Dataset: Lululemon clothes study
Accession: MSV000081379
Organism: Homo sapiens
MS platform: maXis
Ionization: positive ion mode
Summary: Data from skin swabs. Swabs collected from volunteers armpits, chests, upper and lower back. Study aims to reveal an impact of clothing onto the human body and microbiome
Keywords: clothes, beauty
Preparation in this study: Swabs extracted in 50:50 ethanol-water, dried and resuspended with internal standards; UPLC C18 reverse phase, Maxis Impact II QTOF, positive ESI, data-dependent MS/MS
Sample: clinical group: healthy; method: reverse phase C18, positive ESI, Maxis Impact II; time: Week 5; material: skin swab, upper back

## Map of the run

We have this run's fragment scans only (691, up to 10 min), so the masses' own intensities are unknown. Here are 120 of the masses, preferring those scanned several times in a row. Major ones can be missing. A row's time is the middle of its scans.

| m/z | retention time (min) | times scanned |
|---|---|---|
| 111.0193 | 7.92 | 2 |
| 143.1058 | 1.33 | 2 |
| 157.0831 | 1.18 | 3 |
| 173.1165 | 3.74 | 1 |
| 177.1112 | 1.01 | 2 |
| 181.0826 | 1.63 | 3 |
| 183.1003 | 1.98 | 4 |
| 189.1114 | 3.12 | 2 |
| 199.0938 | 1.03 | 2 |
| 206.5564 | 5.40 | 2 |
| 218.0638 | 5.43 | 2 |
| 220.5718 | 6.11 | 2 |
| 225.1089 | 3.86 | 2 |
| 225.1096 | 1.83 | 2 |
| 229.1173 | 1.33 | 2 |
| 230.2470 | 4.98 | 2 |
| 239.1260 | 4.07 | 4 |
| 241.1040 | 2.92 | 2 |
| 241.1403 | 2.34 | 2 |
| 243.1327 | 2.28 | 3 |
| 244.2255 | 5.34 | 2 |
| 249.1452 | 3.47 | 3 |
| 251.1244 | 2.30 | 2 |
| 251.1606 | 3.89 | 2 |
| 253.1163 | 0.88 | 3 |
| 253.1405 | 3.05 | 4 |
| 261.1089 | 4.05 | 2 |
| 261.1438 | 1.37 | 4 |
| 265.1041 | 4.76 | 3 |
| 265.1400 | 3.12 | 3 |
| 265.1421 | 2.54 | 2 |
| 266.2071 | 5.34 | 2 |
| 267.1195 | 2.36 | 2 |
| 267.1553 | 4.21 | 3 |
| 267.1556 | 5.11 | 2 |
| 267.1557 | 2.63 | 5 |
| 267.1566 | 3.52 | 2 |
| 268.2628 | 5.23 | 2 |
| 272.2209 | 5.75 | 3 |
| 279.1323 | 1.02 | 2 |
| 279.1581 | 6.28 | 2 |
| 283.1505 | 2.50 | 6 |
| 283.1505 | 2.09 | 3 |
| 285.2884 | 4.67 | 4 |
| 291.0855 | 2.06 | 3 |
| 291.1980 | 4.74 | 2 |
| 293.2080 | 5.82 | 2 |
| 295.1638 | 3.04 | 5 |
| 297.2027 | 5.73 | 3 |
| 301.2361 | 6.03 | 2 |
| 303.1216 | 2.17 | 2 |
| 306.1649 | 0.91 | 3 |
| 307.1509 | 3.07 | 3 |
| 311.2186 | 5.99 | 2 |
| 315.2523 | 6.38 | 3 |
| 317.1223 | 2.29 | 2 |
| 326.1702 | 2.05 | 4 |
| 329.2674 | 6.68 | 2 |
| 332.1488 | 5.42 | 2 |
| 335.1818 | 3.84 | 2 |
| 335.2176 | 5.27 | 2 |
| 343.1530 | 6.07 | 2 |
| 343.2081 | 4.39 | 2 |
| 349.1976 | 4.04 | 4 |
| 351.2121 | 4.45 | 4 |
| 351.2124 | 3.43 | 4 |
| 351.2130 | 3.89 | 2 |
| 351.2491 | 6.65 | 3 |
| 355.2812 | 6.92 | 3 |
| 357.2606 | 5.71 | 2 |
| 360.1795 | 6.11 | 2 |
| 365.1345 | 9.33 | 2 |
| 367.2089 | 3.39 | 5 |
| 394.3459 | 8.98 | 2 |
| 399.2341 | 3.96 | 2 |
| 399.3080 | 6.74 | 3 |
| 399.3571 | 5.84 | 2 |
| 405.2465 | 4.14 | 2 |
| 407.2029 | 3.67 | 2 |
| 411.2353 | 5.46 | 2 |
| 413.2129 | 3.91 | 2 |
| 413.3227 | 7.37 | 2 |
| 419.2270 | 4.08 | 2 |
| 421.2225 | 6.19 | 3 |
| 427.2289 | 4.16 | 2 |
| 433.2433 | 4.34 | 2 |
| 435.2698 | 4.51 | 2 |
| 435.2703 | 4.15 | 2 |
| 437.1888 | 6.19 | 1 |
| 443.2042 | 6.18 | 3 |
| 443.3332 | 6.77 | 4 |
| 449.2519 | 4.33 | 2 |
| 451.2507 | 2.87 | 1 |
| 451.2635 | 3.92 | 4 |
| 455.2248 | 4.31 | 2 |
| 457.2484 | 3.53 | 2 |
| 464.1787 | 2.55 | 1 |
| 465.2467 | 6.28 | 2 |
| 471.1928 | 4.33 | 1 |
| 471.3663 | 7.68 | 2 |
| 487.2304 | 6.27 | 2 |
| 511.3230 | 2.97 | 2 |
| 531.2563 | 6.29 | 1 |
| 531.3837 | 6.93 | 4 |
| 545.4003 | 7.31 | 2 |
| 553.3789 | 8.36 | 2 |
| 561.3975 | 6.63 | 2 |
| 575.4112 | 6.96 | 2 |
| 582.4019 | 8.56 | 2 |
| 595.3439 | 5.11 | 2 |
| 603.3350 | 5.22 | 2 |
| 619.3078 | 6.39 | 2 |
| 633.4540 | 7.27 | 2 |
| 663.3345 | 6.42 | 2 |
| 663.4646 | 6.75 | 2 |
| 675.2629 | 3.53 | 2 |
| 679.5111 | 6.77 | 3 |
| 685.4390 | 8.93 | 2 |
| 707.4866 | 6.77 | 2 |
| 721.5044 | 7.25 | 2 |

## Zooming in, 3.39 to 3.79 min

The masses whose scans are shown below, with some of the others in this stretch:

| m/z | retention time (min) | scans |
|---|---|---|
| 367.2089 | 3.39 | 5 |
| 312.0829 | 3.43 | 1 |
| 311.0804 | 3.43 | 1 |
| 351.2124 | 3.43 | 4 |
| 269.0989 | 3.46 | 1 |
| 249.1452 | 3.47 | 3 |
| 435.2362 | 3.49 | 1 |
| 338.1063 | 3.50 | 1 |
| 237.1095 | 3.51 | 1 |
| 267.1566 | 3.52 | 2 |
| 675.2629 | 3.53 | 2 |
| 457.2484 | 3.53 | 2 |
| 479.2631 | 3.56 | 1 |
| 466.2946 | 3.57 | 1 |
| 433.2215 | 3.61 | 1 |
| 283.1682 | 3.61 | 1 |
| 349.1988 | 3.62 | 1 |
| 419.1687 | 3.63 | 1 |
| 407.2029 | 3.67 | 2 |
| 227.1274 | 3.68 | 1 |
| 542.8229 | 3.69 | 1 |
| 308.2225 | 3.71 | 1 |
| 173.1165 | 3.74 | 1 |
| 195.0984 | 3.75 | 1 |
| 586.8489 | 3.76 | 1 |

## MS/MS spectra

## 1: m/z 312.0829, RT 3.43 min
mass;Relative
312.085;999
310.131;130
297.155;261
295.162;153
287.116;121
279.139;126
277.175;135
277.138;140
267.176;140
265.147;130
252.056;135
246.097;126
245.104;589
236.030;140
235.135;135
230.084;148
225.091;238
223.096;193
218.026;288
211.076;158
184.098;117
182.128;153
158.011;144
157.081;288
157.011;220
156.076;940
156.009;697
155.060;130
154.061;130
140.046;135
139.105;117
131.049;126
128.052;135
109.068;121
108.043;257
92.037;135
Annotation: Tentatively Sulfadimethoxine, COc1cc(NS(=O)(=O)c2ccc(N)cc2)nc(OC)n1 or a related isomer (C12H14N4O4S, [M+H]+). What was isolated is the M+1 isotope of that ion.

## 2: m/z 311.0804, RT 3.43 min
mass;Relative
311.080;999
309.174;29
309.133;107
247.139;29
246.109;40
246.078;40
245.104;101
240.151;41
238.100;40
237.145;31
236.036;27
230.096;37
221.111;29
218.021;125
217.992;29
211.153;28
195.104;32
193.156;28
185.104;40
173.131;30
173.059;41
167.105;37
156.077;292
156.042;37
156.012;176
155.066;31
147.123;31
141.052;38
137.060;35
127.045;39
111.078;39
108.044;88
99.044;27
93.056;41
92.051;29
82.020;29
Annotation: Likely Sulfadimethoxine, COc1cc(NS(=O)(=O)c2ccc(N)cc2)nc(OC)n1 or a close isomer (C12H14N4O4S, [M+H]+).
Chance of each structure for C12H14N4O4S [M+H]+:
  Sulfadimethoxine, COc1cc(NS(=O)(=O)c2ccc(N)cc2)nc(OC)n1, p=0.42
  sulphamoprine, COc1cc(OC)nc(NS(=O)(=O)c2ccc(N)cc2)n1, p=0.28
  Sulfadoxine, COc1ncnc(NS(=O)(=O)c2ccc(N)cc2)c1OC, p=0.21
  not listed, p=0.09

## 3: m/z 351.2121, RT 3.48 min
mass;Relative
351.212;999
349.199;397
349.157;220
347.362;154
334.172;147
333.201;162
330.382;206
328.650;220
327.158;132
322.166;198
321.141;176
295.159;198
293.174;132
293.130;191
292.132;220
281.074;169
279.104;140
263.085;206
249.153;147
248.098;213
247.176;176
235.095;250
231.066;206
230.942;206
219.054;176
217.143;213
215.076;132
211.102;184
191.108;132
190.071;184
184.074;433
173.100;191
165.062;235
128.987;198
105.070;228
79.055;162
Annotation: Mass differences fit H2O to 333.201. Fragments with one fitting formula: 79.055 C6H7+.

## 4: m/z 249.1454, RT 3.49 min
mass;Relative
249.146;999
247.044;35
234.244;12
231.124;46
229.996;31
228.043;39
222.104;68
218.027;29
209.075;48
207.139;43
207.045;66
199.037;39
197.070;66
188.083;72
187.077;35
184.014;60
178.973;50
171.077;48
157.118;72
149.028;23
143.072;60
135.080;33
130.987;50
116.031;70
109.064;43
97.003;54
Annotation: Best ion formula, uncertain: C13H22NaO3+. Another ion of the same compound would help confirm this.

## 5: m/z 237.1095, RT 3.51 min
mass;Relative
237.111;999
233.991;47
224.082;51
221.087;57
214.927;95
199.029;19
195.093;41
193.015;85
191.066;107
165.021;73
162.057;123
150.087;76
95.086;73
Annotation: The ion is C11H18NaO4+. Another ion of the same compound would help confirm this.

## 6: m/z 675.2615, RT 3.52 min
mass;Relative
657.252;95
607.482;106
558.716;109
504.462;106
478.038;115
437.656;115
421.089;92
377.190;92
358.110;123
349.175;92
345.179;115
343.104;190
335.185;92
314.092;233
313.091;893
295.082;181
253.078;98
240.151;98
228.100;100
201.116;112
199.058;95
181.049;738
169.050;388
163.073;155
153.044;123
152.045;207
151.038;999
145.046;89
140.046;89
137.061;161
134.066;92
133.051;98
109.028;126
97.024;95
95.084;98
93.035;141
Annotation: Best ion formula, uncertain: C34H43O14+.
Chance of each structure for C34H42O14 [M+H]+:
  COc1cc(CC(CO)C(CO)Cc2ccc(OC3OC(COC(=O)c4ccc(O)c(OC)c4)C(O)C(O)C3O)c(OC)c2)ccc1O, p=0.18
  not listed, p=0.82

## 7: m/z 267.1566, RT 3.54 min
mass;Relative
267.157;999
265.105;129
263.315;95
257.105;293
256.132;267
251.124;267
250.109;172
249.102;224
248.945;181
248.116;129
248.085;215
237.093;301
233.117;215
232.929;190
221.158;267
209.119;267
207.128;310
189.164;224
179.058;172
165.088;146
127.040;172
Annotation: Best ion formula, uncertain: C15H23O4+. This scan alone may not settle the call.

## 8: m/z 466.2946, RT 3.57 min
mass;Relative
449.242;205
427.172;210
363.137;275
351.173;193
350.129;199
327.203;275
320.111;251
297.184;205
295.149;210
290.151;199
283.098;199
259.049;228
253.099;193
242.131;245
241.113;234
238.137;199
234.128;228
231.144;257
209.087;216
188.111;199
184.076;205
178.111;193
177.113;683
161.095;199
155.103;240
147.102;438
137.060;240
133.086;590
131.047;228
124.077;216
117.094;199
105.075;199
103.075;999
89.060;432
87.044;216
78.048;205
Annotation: Fragments with one fitting formula: 89.060 C4H9O2+, 87.044 C4H7O2+. Often a marker: 89.060 (polyethylene glycol unit); isomers are possible.

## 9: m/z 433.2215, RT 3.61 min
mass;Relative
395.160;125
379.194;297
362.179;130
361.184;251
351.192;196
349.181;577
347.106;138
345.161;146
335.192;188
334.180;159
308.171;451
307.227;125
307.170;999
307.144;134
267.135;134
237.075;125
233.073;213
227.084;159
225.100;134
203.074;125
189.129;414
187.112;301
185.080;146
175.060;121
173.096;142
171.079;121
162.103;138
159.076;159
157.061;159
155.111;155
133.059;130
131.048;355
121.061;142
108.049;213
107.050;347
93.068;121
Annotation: C24H33O7+; most likely C24H32O7 as [M+H]+. No structure assigned. This scan alone may not settle the call.

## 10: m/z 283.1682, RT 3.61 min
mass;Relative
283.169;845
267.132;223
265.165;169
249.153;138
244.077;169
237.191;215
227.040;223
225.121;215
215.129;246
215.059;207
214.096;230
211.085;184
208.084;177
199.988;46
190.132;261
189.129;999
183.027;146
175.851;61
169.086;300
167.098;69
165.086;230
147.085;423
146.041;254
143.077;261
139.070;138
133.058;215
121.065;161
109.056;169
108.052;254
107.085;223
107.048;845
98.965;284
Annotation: Best ion formula, uncertain: C19H23O2+. This scan alone may not settle the call. Much of the strong signal is not assigned to this ion.

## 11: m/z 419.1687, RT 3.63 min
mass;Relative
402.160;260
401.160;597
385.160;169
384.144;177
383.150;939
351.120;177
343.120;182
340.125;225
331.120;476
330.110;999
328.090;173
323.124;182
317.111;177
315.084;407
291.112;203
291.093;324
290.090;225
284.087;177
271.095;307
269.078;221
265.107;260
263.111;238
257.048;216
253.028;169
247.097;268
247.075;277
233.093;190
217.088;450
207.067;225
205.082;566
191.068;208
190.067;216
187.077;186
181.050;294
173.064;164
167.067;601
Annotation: Tentatively syringaresinol, COc1cc(C2OCC3C(c4cc(OC)c(O)c(OC)c4)OCC23)cc(OC)c1O (C22H26O8, [M+H]+).
Chance of each structure for C22H26O8 [M+H]+:
  syringaresinol, COc1cc(C2OCC3C(c4cc(OC)c(O)c(OC)c4)OCC23)cc(OC)c1O, p=0.57
  not listed, p=0.43

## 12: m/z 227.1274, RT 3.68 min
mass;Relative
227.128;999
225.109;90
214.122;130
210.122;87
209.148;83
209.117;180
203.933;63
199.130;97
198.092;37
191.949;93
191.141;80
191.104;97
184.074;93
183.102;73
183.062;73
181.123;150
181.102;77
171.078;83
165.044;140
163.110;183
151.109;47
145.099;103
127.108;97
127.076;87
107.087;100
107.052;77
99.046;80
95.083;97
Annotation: Mass differences fit H2O to 209.117, CH2O2 to 181.123. Fragments with one fitting formula: 107.087 C8H11+, 99.046 C5H7O2+.

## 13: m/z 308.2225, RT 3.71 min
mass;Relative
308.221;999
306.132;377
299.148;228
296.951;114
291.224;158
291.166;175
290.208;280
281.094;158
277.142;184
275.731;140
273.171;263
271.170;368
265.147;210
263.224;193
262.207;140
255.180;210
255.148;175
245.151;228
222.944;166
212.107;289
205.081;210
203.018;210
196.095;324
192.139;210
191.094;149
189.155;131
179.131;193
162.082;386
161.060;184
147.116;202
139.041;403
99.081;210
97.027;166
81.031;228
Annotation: Best ion formula, uncertain: C18H30NO3+. This scan alone may not settle the call.

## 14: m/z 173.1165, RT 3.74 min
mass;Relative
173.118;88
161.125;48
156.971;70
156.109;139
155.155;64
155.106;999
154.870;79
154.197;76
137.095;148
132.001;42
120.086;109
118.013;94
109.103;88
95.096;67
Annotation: C9H17O3+; most likely C9H16O3 as [M+H]+. No structure assigned. This scan alone may not settle the call.
Chance of each structure for C9H16O3 [M+H]+:
  4-oxononanoic acid, CCCCCC(=O)CCC(=O)O, p=0.16
  6-(2-hydroxybutyl)oxan-2-one, CCC(O)CC1CCCC(=O)O1, p=0.05
  not listed, p=0.79

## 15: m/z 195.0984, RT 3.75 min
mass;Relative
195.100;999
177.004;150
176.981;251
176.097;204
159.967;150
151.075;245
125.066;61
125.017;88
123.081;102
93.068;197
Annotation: Appears at about the same time as scan 14, and together they fit one molecule, C9H16O3, as [M+H]+ there and [M+Na]+ here. So this ion is probably C9H16NaO3+.

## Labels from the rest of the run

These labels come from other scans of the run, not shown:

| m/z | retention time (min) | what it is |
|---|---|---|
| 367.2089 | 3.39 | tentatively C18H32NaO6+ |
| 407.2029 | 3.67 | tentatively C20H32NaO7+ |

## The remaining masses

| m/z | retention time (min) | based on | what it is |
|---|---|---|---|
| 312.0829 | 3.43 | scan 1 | perhaps an isotope peak of C12H15N4O4S+ |
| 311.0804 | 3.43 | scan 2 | likely Sulfadimethoxine or an isomer, C12H14N4O4S [M+H]+, often an added standard |
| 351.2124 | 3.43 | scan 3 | unlabelled |
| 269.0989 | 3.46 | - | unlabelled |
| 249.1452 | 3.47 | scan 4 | tentatively C13H22NaO3+ |
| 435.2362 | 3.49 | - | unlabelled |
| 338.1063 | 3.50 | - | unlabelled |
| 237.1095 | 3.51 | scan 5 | probably C11H18NaO4+ |
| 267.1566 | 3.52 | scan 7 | tentatively C15H23O4+ |
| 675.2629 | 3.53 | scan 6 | tentatively C34H43O14+ |
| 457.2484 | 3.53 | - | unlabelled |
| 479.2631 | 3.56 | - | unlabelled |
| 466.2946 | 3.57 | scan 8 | unlabelled |
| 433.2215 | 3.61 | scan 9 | probably C24H32O7 [M+H]+ |
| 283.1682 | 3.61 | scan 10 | tentatively C19H23O2+ (the spectrum may be mixed) |
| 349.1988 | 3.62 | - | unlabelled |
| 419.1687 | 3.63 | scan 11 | tentatively syringaresinol, C22H26O8 [M+H]+ |
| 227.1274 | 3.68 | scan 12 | unlabelled |
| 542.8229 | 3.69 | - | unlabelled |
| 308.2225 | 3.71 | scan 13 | tentatively C18H30NO3+ |
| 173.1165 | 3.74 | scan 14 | probably C9H16O3 [M+H]+ |
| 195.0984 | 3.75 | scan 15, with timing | probably [M+Na]+ of the molecule that gives 173.1165 (C9H16O3) |
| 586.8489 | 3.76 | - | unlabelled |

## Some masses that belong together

- At 3.74 min, 2 masses probably come from one molecule, C9H16O3: 173.1165 [M+H]+ and 195.0984 [M+Na]+.